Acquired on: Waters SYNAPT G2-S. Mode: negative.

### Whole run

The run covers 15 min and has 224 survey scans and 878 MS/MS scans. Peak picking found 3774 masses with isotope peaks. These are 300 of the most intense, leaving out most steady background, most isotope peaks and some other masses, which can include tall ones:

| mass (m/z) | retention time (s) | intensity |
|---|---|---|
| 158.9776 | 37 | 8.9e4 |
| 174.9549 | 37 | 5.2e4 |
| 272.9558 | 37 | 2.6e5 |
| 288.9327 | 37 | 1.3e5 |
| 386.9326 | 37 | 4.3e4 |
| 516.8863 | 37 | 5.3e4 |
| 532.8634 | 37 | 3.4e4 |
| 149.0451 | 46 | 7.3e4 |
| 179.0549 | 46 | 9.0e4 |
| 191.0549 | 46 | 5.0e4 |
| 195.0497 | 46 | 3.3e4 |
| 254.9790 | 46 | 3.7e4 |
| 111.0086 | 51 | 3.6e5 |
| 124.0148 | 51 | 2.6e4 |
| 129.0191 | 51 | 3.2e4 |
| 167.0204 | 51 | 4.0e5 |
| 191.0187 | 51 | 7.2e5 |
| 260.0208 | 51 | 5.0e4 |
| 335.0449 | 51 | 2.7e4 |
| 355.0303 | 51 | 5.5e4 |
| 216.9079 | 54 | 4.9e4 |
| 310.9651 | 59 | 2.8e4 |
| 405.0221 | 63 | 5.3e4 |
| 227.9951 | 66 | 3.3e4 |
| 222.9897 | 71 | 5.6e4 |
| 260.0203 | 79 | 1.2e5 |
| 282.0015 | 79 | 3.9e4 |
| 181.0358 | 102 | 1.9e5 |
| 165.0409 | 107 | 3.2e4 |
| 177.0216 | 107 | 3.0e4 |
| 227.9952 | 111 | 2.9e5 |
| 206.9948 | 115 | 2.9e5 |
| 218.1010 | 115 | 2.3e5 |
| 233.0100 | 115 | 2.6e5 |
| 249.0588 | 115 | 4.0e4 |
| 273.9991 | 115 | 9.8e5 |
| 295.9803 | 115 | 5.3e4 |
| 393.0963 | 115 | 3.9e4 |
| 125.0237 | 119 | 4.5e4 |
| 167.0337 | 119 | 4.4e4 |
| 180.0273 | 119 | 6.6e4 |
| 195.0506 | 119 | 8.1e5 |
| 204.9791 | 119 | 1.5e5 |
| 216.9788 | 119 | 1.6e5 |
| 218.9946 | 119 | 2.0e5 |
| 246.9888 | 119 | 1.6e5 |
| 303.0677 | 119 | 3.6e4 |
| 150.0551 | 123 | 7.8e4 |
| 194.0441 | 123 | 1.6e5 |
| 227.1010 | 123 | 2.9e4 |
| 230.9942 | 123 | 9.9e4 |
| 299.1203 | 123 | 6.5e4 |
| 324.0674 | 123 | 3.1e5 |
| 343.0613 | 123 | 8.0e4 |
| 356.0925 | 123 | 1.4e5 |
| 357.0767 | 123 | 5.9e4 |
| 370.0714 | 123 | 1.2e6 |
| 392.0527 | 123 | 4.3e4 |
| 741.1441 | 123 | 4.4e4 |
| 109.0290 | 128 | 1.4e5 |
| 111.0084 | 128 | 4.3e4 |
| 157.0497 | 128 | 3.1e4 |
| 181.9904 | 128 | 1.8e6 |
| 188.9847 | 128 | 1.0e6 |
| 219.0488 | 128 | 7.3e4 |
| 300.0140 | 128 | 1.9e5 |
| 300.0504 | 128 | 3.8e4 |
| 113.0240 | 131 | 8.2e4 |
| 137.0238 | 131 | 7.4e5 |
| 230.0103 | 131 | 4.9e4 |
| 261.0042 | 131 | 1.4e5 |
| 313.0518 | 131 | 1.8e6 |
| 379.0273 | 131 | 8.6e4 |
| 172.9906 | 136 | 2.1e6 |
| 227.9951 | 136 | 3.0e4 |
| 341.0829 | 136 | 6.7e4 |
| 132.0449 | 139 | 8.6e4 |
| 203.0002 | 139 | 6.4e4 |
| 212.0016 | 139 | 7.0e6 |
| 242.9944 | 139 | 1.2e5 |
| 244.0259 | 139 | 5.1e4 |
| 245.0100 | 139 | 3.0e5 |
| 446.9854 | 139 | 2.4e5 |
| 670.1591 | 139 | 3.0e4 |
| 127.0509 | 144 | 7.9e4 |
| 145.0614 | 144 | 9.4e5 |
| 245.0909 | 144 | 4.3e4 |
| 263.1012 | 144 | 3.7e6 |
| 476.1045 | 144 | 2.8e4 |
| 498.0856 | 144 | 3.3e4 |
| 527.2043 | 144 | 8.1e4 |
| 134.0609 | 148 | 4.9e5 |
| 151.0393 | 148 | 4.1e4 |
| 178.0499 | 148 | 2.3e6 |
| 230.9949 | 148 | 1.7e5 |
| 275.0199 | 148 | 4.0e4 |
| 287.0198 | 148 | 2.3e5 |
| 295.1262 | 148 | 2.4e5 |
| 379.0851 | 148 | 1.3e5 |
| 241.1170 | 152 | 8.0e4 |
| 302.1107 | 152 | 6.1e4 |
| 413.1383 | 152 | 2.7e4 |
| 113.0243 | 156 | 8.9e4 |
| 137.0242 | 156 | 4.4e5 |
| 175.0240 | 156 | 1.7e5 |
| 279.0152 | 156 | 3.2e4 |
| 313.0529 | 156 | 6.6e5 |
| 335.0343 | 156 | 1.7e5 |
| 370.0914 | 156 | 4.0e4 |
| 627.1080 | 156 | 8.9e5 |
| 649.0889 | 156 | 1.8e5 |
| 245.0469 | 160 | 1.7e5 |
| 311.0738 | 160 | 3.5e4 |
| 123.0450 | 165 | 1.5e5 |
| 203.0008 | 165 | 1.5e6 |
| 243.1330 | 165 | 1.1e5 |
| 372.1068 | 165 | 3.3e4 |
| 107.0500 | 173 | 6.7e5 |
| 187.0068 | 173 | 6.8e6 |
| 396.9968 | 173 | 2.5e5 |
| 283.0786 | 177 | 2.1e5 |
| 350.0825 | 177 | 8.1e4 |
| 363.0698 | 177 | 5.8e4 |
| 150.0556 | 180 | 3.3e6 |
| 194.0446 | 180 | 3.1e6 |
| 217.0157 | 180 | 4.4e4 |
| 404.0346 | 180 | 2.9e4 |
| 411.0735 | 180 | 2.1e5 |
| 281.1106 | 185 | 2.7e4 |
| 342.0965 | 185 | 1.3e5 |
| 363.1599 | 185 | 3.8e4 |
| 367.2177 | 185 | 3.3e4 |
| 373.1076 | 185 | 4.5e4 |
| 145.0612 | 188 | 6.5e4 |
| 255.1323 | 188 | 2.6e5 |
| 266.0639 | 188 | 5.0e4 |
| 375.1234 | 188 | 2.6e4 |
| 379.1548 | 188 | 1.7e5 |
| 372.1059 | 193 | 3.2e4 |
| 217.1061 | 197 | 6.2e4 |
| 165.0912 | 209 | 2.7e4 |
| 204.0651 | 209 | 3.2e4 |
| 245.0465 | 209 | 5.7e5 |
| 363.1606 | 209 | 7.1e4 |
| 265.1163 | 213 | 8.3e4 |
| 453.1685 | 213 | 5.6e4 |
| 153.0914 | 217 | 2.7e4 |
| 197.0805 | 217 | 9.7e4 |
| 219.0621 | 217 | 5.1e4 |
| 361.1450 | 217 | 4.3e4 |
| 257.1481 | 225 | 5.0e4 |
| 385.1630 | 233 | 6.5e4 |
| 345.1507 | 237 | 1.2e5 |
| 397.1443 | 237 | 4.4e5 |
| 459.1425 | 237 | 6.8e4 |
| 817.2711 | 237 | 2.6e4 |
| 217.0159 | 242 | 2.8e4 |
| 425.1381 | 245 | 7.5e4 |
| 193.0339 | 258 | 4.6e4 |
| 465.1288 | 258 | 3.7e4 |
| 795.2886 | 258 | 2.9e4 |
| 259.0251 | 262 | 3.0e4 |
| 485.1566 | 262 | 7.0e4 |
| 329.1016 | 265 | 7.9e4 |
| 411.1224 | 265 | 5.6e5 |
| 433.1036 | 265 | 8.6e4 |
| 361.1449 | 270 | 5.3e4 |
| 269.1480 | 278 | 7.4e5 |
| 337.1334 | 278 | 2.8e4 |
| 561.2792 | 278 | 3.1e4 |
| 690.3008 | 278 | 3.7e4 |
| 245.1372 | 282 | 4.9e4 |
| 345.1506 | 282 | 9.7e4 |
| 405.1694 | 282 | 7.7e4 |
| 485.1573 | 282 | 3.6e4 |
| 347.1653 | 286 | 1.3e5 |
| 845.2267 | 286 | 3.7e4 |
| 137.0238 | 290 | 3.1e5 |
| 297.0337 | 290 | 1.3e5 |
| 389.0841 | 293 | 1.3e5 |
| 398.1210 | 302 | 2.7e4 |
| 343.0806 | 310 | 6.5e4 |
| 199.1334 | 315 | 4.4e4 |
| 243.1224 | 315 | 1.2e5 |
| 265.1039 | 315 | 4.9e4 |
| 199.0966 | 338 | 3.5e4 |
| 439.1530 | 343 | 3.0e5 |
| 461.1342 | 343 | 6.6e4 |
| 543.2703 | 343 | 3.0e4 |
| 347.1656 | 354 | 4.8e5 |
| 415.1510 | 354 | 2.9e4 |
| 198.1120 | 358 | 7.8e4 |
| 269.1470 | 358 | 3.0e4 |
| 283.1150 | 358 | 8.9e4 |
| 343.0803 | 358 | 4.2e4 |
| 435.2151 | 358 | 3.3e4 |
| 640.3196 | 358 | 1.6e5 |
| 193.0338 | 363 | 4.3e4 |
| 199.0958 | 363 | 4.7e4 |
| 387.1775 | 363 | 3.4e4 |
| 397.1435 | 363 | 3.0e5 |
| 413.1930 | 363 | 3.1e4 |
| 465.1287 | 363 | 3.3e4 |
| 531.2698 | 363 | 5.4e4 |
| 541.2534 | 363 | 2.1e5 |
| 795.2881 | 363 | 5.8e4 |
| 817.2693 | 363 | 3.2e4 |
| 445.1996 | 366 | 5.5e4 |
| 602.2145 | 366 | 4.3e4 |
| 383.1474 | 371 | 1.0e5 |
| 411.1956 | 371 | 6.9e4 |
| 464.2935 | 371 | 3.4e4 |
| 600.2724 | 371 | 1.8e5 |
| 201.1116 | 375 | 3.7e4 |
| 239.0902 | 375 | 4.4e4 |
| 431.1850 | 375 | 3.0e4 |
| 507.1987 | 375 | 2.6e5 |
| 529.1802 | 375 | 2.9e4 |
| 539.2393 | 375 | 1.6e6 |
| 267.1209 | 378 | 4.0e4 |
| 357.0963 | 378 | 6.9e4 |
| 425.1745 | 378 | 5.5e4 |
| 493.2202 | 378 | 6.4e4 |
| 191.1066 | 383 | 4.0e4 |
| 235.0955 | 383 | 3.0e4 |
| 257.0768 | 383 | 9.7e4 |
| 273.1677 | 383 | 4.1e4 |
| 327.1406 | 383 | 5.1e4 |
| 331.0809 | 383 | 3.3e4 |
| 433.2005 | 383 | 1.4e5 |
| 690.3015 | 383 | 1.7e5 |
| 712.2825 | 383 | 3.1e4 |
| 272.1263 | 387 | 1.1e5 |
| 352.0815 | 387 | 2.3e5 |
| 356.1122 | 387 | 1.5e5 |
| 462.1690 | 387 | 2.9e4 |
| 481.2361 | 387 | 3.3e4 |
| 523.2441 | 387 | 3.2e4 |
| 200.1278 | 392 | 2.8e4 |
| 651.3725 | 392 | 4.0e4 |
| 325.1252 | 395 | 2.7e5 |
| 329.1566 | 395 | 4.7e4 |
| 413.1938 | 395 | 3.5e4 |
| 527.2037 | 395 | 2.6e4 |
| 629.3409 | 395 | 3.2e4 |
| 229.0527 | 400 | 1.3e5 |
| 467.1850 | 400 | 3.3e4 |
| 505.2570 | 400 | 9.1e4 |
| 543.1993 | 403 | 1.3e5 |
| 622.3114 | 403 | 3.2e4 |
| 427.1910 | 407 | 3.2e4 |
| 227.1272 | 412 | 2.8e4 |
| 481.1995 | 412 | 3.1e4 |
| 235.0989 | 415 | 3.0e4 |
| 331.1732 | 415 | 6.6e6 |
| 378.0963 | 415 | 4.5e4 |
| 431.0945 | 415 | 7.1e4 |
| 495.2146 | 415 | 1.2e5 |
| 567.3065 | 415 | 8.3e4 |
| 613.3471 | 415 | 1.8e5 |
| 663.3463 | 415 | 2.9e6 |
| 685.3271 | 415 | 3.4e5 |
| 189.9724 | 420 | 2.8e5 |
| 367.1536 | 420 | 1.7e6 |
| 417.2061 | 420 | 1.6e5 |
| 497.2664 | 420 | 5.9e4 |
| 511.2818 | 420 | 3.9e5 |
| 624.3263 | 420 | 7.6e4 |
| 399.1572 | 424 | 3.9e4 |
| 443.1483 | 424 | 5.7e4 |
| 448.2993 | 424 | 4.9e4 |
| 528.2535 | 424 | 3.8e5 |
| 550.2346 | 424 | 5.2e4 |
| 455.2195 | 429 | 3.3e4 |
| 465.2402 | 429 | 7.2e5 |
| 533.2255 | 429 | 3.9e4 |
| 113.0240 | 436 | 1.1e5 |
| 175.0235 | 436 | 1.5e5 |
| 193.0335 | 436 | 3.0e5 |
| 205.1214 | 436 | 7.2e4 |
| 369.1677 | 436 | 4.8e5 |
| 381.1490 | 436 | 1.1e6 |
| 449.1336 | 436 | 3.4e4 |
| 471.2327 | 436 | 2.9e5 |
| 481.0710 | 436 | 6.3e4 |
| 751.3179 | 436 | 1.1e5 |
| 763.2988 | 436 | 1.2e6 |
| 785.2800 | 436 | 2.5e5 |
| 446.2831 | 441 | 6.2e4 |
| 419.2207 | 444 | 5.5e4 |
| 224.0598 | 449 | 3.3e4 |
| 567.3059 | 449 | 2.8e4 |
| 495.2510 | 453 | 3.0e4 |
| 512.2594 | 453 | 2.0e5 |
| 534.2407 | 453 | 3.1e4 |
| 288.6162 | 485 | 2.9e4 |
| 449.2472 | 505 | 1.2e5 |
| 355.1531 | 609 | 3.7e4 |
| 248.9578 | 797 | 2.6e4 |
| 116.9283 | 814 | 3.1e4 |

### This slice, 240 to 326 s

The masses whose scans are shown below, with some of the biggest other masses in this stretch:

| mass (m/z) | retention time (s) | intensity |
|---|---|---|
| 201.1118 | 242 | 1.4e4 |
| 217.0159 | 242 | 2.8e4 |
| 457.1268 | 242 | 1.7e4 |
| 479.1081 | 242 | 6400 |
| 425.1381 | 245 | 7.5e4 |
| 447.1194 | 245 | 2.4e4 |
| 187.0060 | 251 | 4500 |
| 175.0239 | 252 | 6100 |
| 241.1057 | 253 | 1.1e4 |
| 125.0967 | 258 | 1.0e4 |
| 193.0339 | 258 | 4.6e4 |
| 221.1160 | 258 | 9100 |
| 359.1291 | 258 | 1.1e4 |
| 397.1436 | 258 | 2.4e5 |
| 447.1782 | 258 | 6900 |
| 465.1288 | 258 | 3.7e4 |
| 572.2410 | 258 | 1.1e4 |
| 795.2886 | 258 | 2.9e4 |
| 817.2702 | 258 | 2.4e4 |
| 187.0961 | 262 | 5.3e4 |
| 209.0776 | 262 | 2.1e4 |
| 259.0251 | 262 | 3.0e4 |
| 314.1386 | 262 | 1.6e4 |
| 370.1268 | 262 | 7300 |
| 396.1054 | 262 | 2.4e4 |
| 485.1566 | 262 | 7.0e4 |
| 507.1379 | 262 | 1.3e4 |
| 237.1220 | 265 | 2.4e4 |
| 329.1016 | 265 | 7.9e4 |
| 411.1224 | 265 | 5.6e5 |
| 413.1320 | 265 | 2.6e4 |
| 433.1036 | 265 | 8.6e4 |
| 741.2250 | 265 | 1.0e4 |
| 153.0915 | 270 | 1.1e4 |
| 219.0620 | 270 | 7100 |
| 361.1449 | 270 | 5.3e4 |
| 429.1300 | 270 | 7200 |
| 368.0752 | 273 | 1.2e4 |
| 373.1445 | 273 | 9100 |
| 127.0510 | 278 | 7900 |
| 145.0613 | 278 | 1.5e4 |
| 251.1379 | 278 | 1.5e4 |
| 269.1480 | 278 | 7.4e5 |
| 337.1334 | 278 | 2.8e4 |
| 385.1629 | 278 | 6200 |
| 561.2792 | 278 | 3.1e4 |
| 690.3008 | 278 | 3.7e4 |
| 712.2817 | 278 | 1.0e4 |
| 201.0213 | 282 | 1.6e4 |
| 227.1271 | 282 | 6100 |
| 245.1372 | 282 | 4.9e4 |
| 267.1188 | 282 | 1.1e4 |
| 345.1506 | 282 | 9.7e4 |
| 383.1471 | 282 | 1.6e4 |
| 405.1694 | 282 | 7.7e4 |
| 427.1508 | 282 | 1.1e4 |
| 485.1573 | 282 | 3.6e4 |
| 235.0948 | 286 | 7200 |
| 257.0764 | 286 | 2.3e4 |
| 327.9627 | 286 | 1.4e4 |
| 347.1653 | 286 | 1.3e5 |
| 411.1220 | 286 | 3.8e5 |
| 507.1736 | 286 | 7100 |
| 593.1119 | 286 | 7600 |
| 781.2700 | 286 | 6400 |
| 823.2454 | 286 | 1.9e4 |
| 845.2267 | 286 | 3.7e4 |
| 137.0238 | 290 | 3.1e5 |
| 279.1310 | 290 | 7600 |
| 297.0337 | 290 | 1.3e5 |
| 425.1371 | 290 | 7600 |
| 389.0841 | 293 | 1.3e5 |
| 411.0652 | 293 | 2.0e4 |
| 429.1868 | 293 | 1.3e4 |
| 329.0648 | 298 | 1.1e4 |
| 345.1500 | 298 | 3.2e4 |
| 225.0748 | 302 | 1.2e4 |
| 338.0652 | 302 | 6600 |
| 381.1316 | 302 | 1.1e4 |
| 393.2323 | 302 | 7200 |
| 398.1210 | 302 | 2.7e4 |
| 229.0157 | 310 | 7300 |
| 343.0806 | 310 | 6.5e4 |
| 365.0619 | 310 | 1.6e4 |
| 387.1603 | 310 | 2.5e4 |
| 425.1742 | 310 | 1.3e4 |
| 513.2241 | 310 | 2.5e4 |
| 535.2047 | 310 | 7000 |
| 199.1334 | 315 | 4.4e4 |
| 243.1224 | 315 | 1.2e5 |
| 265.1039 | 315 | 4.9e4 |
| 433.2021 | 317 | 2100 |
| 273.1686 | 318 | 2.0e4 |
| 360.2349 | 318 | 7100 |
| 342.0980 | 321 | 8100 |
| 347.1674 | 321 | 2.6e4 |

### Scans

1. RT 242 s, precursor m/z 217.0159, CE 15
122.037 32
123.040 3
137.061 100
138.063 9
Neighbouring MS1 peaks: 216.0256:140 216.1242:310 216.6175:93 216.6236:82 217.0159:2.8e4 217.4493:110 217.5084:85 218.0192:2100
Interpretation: C8H9O5S-; most likely C8H10O5S as [M-H]-. No structure assigned. Class: Organic sulfuric acids and derivatives.
Chance of each structure for C8H10O5S [M-H]-: (5-ethyl-2-hydroxyphenyl)oxidanesulfonic acid, CCc1ccc(O)c(OS(=O)(=O)O)c1, p=18% | 2-methoxy-4-methylphenol sulfate, COc1cc(C)ccc1OS(=O)(=O)O, p=6% | (4-ethyl-2-hydroxyphenyl) hydrogen sulfate, CCc1ccc(OS(=O)(=O)O)c(O)c1 (in silico), p=4% | not listed, p=72%

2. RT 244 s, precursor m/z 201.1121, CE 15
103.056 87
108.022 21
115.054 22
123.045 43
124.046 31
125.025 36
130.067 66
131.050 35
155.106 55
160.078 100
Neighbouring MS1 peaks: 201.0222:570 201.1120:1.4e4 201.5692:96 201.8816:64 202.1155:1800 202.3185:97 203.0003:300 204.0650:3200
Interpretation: Mass differences fit CH2O2 to 155.106. Best ion formula, uncertain: C10H17O4-. Another ion of the same compound would help confirm this.

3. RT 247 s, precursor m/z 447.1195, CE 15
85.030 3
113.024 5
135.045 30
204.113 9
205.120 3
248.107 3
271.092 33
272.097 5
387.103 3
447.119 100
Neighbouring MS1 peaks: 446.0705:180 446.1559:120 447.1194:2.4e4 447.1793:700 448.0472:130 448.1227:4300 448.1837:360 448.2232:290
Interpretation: Ranked ion formulas (unconfirmed): C16H23N4O9S-, score 0.29. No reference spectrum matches.

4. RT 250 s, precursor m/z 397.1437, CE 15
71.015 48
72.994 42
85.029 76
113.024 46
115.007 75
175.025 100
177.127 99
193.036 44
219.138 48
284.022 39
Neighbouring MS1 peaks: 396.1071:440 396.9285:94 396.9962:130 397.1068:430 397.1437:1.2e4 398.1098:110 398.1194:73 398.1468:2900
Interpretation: Ranked ion formulas (unconfirmed): C20H22N4O3P-, score 0.08. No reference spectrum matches.

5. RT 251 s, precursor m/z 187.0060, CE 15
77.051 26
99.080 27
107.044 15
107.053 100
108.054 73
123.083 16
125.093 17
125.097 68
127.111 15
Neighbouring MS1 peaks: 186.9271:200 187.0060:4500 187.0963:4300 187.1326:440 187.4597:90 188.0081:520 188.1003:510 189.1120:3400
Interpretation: Ion formula C7H7O4S-; adduct and structure open. This scan alone may not settle the call. Much of the strong signal is not assigned to this ion. The spectrum may be mixed.

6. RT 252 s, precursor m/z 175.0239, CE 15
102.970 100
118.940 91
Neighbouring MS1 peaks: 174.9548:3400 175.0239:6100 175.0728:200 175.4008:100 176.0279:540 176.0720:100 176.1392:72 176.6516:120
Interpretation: Best ion formula, uncertain: C6H7O6-. This scan alone may not settle the call. Much of the strong signal is not assigned to this ion.

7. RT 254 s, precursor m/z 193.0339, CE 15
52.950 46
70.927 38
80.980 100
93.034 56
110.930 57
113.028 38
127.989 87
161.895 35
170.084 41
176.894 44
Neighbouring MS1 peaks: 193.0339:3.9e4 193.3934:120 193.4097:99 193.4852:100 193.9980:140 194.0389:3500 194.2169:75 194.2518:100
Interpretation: Best ion formula, uncertain: C6H9O7-. This scan alone may not settle the call. Much of the strong signal is not assigned to this ion.

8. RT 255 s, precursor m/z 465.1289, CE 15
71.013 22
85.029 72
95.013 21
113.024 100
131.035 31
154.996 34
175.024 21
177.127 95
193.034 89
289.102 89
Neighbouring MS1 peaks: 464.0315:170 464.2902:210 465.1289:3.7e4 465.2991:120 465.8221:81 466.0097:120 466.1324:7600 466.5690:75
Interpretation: Formula: undetermined. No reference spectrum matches.

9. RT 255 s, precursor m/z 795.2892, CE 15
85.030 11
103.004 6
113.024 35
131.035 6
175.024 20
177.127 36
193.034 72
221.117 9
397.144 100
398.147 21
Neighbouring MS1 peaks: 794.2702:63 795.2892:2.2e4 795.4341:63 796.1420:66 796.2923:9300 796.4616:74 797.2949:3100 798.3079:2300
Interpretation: Possibly a dimer of the ion at 397.144. Formula: undetermined. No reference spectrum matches.

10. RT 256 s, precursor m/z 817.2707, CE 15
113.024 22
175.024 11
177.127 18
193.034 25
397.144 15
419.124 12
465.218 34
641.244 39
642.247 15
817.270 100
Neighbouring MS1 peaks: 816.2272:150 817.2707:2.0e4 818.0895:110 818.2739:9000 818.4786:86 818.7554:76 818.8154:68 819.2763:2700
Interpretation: Mass differences fit C6H8O6 to 641.244. Formula: undetermined. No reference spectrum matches.

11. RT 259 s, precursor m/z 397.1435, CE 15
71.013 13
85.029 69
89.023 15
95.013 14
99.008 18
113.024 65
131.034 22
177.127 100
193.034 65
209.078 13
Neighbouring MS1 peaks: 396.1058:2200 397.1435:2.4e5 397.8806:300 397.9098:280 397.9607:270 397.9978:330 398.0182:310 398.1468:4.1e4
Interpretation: Ranked ion formulas (unconfirmed): C18H25N2O6S-, score 0.38. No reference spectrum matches.

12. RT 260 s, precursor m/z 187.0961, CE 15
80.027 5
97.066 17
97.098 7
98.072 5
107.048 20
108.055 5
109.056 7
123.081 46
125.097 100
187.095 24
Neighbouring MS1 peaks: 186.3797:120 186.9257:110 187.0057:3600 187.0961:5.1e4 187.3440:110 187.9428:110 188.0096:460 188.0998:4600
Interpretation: Mass differences fit CH2O2 + H2O to 123.081. [M-H]- of C9H16O4, probably Azelaic acid, O=C(O)CCCCCCCC(=O)O. Class: Fatty Acyls.
Chance of each structure for C9H16O4 [M-H]-: Azelaic acid, O=C(O)CCCCCCCC(=O)O, p=85% | not listed, p=15%

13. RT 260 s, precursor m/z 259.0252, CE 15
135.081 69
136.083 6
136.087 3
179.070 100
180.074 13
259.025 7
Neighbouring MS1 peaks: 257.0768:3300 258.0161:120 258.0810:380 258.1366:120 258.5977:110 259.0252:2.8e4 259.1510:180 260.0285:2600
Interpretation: C10H11O6S-; most likely C10H12O6S as [M-H]-. No structure assigned.

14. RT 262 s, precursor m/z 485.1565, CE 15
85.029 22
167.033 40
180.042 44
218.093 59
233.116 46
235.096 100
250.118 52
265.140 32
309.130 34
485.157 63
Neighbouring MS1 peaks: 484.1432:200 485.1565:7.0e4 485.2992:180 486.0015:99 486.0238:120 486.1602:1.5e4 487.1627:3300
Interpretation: Formula: undetermined. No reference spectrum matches.

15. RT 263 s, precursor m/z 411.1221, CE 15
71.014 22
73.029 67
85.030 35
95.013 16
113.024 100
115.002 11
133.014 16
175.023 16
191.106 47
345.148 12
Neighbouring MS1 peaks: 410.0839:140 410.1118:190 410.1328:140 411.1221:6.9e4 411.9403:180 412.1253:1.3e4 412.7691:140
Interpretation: Ranked ion formulas (unconfirmed): C18H23N2O7S-, score 0.41. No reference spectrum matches.

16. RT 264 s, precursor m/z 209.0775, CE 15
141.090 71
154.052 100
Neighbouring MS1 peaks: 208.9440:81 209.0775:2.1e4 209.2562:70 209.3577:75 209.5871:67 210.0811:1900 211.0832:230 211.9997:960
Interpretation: Appears at about the same time as scan 12, and the two masses fit one molecule, C9H16O4, as [M-H]- there and [M+Na-2H]- here. That would make the ion C9H14NaO4-.

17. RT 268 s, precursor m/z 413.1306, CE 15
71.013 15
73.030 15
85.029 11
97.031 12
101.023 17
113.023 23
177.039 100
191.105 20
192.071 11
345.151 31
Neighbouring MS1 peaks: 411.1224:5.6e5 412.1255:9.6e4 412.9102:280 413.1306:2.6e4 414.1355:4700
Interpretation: Best ion formula, uncertain: C15H25O13-.

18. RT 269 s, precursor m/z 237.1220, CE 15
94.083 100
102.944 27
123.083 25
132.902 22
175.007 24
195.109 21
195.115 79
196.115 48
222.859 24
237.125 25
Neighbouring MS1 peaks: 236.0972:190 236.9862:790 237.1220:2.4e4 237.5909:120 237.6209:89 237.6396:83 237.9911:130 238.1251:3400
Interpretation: Best ion formula, uncertain: C12H17N2O3-. This scan alone may not settle the call. Much of the strong signal is not assigned to this ion.

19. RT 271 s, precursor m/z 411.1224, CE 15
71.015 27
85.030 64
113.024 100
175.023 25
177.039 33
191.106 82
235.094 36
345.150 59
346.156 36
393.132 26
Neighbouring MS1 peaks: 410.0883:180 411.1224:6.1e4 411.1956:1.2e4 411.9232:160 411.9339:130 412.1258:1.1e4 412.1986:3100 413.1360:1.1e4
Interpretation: Formula: undetermined. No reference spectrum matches.

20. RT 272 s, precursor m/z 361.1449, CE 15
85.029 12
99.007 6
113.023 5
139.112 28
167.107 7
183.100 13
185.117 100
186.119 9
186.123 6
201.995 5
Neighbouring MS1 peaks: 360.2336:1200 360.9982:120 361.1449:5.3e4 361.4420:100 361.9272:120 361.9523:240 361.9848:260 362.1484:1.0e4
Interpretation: Formula: undetermined. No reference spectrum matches.

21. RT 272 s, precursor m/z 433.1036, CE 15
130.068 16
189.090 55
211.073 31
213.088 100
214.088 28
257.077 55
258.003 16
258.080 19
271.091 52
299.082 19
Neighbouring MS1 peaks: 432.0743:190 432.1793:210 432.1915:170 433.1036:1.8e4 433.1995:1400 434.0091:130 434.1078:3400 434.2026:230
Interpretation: Ranked ion formulas (unconfirmed): C15H21N4O9S-, score 0.12. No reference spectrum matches.

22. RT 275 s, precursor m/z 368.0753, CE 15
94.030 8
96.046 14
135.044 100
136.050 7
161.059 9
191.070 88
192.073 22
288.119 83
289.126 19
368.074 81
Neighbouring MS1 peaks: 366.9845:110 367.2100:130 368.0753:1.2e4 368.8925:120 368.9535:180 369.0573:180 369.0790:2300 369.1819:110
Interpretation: Mass differences fit SO3 to 288.119. Ranked ion formulas (unconfirmed): C15H18N3O4S2-, score 0.12. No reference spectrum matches.

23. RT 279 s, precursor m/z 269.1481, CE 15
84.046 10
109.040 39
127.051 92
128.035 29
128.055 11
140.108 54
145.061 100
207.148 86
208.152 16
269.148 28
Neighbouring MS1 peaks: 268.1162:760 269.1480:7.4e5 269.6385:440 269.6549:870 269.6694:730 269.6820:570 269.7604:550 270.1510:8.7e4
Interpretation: Ion formula C13H21N2O4-; adduct and structure open.

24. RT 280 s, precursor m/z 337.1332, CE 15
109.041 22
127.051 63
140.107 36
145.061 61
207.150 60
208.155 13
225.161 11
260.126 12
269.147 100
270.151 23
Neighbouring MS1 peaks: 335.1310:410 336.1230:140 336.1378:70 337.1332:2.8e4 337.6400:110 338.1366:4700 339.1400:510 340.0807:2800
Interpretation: Comes out with scan 23, and the two masses fit one molecule, C13H22N2O4, as [M-H]- there and [M-H+HCOONa]- here. From this scan alone: Formula: undetermined. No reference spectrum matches.

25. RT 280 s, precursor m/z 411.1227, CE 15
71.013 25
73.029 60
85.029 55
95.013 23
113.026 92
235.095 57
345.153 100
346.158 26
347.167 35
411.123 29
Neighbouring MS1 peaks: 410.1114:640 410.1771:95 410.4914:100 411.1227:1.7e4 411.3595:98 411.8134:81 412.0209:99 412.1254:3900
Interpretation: Formula: undetermined. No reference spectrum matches.

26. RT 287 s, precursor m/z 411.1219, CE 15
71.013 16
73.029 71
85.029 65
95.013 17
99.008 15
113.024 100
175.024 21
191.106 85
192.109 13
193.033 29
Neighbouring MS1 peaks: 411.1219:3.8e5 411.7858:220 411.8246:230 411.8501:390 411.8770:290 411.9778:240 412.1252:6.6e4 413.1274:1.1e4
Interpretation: Formula: undetermined. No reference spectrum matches.

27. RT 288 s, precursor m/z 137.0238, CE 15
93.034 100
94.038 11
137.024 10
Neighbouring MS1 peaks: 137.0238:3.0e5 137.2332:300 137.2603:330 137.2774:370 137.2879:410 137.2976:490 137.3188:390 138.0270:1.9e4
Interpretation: C7H5O3-; most likely C7H6O3 as [M-H]-. No structure assigned.
Chance of each structure for C7H6O3 [M-H]-: Salicylic acid, O=C(O)c1ccccc1O, p=26% | 4-Hydroxybenzoic acid, O=C(O)c1ccc(O)cc1, p=18% | O=C(O)C1=CC(=CO)C=C1, p=5% | not listed, p=51%

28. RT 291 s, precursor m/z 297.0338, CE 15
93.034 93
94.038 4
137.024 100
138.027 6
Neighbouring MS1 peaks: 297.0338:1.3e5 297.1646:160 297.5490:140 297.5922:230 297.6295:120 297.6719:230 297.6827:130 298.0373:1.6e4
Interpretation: Ranked ion formulas (unconfirmed): C15H9N2O3S-, score 0.65. If right, neutral C15H10N2O3S, [M-H]-. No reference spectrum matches.

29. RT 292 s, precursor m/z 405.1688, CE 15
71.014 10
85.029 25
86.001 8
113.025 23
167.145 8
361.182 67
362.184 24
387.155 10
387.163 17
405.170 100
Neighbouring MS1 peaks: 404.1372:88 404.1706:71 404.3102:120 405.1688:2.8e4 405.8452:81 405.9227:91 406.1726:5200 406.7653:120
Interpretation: Mass differences fit CO2 to 361.182. Formula: undetermined. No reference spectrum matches.

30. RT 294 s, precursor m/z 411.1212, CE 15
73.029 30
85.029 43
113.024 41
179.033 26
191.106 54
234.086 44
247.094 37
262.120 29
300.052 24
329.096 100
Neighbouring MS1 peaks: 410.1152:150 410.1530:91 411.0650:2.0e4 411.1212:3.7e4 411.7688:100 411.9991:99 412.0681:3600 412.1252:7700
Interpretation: Ranked ion formulas (unconfirmed): C18H23N2O7S-, score 0.10. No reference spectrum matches.

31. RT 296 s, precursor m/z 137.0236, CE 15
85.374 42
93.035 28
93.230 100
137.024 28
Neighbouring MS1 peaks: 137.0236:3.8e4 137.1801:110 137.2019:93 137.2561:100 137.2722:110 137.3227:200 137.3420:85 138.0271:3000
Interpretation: Mass differences fit CO2 to 93.035. Ion formula C7H5O3-; adduct and structure open. This scan alone may not settle the call. Much of the strong signal is not assigned to this ion.

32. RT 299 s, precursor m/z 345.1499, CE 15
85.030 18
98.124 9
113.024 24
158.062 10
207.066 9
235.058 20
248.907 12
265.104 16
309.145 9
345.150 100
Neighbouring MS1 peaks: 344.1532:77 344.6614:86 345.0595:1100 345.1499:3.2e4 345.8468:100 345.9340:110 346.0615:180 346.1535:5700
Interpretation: Formula: undetermined. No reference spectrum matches.

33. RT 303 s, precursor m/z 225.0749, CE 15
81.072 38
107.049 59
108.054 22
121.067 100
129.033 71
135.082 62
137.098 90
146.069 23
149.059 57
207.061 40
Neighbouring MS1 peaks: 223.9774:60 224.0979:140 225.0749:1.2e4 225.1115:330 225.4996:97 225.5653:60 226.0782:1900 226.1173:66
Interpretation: Ion formula C11H13O5-; adduct and structure open. This scan alone may not settle the call.
Chance of each structure for C11H14O5 [M-H]-: COC1=CC(=O)OC2(C)OCC(C)C(O)=C12, p=7% | COC(=O)C1=C(O)CCCCC=C1C(=O)O, p=6% | COC(=O)C1(C(=O)O)CCC(C=O)=C(C)C1, p=5% | not listed, p=82%

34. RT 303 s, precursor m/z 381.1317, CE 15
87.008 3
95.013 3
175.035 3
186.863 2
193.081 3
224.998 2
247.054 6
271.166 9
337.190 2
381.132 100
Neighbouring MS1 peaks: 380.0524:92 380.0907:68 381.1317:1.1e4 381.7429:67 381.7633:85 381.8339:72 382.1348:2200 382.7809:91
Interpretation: Best ion formula, uncertain: C16H26ClO8-. Another ion of the same compound would help confirm this.

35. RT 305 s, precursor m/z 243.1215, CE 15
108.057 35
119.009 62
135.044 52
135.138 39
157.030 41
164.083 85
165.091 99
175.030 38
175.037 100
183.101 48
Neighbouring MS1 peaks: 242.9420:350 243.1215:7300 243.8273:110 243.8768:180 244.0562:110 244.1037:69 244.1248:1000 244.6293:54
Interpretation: Mass differences fit C2H4O2 to 183.101. Best ion formula, uncertain: C12H19O5-. This scan alone may not settle the call. Much of the strong signal is not assigned to this ion.

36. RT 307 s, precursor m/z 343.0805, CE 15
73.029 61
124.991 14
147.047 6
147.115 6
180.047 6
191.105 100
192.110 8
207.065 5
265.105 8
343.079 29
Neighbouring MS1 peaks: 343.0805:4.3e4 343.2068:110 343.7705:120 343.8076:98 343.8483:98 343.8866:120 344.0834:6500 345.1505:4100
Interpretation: Ranked ion formulas (unconfirmed): C12H16N4O6P-, score 0.29. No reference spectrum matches.

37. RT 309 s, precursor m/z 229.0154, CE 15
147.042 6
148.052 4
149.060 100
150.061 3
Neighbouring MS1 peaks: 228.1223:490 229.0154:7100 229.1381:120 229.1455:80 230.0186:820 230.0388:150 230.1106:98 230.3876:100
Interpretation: Mass differences fit SO3 to 149.060. C9H9O5S-; most likely C9H10O5S as [M-H]-. No structure assigned. This scan alone may not settle the call.
Chance of each structure for C9H10O5S [M-H]-: [2-hydroxy-5-(prop-2-en-1-yl)phenyl]oxidanesulfonic acid, C=CCc1ccc(O)c(OS(=O)(=O)O)c1, p=28% | 4-allylpyrocatechol sulfate, C=CCc1ccc(OS(=O)(=O)O)c(O)c1, p=13% | not listed, p=59%

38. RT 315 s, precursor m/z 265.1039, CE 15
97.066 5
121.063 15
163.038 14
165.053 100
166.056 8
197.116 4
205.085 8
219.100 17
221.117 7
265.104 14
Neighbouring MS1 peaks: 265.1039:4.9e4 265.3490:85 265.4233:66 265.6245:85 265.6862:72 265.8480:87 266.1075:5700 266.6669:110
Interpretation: Ion formula C12H18NaO5-; adduct and structure open. Another ion of the same compound would help confirm this.

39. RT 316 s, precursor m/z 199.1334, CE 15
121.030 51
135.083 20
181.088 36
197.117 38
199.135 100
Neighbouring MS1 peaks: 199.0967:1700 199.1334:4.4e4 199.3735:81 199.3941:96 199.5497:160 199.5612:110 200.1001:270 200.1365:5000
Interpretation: Best ion formula, uncertain: C11H19O3-.

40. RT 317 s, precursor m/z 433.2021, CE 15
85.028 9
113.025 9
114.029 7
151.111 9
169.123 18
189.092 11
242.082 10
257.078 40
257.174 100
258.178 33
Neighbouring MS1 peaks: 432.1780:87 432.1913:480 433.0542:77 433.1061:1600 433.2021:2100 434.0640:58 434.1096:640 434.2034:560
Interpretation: Formula: undetermined. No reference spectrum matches. The spectrum may be mixed.

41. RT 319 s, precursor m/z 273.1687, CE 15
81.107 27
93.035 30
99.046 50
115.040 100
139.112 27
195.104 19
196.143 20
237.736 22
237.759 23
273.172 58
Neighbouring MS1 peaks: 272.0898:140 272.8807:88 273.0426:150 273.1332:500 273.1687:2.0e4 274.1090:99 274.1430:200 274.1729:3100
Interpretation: Best ion formula, uncertain: C14H25O5-. This scan alone may not settle the call.

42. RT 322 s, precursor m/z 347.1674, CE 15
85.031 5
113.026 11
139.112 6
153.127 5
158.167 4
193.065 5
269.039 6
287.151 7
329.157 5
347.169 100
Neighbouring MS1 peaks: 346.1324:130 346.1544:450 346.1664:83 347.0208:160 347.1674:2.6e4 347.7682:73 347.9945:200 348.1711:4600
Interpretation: Mass differences fit H2O to 329.157. Formula: undetermined. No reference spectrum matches.

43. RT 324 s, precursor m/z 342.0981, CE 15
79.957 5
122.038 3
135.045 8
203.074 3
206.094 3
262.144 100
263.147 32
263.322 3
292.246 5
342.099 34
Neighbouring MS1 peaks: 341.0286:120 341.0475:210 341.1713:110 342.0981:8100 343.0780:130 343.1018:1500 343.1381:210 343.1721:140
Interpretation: Best ion formula, uncertain: C15H20NO6S-.
Chance of each structure for C15H21NO6S [M-H]-: O=C(CCCCc1ccc(O)c(OS(=O)(=O)O)c1)N1CCCC1 (in silico), p=14% | not listed, p=86%

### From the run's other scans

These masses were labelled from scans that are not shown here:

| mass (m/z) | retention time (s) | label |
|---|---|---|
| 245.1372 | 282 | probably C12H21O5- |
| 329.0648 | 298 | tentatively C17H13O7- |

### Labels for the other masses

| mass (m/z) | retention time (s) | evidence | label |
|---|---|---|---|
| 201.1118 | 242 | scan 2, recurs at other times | tentatively C10H17O4- (perhaps background, or a peak's tail) |
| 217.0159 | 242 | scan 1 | probably C8H10O5S [M-H]- |
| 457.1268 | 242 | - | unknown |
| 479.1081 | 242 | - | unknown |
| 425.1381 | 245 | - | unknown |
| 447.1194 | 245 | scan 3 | unknown |
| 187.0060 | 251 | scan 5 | probably C7H7O4S- (the spectrum may be mixed) |
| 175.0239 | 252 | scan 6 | tentatively C6H7O6- (the spectrum may be mixed) |
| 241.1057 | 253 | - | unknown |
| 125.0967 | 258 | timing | probably an in-source fragment of the molecule that gives 187.0961 (likely Azelaic acid) |
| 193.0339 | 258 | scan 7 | tentatively C6H9O7- (the spectrum may be mixed) |
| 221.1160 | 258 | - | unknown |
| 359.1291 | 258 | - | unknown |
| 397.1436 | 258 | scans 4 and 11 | unknown |
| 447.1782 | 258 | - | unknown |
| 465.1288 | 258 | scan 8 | unknown |
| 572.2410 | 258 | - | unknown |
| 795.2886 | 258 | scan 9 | unknown |
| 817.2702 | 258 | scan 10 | unknown |
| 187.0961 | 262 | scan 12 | likely Azelaic acid, C9H16O4 [M-H]- |
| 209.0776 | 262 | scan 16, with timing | probably [M+Na-2H]- of the molecule that gives 187.0961 (likely Azelaic acid) |
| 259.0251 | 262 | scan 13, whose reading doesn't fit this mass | unknown |
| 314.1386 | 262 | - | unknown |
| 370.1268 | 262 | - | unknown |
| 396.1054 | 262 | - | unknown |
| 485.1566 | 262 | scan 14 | unknown |
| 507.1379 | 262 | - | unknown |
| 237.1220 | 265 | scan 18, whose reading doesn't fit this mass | unknown |
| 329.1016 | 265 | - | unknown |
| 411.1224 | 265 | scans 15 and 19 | unknown |
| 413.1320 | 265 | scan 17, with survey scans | probably an isotope peak of 411.1224, and not the ion that its scan alone suggests |
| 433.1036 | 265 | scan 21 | unknown |
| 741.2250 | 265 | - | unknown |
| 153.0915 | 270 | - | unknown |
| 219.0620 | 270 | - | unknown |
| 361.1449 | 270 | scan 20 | unknown |
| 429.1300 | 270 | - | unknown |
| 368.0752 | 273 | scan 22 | unknown |
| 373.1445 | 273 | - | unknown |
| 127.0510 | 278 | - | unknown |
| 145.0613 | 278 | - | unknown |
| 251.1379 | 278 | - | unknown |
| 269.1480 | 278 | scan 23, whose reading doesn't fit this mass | unknown |
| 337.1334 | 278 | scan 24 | unknown |
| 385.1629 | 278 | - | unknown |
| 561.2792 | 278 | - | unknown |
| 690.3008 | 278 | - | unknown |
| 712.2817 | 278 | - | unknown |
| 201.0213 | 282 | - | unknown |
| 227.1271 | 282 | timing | probably [M-H-H2O]- of the molecule that gives 245.1372 (C12H22O5) |
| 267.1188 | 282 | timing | probably [M+Na-2H]- of the molecule that gives 245.1372 (C12H22O5) |
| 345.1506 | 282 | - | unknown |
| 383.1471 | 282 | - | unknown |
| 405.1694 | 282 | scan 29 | unknown |
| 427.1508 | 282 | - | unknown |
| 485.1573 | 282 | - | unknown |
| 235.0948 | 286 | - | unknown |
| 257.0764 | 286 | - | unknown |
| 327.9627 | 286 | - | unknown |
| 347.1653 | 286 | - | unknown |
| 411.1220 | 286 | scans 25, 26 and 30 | unknown |
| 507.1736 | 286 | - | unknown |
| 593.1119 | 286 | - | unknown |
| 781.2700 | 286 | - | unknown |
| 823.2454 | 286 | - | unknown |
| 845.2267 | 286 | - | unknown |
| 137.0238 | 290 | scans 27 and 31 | probably C7H6O3 [M-H]- |
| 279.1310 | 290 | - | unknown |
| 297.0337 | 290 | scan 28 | unknown |
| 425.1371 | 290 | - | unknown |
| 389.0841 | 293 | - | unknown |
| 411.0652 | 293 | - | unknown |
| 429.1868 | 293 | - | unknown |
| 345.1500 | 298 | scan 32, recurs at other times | unknown (perhaps background, or a peak's tail) |
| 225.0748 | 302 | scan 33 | probably C11H13O5- |
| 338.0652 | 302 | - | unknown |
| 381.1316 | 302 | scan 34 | tentatively C16H26ClO8- |
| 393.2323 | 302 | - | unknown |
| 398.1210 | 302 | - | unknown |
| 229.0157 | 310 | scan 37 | probably C9H10O5S [M-H]- |
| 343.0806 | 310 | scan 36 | unknown |
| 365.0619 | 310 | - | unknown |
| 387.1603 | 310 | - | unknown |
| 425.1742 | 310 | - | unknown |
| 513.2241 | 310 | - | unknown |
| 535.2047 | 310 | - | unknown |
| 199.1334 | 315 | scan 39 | tentatively C11H19O3- |
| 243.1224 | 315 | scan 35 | tentatively C12H19O5- (the spectrum may be mixed) |
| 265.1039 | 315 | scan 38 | probably C12H18NaO5- |
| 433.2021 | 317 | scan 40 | unknown |
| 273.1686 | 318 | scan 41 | tentatively C14H25O5- |
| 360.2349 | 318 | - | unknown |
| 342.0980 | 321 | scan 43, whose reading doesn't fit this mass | unknown |
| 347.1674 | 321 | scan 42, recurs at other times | unknown (perhaps background, or a peak's tail) |

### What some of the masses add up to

- At 262 s, 3 masses probably come from one molecule, likely Azelaic acid (C9H16O4): 187.0961 [M-H]-, 209.0776 [M+Na-2H]- and 125.0967 fragment.
- At 282 s, 3 masses probably come from one molecule, C12H22O5: 245.1372 [M-H]-, 267.1188 [M+Na-2H]- and 227.1271 [M-H-H2O]-.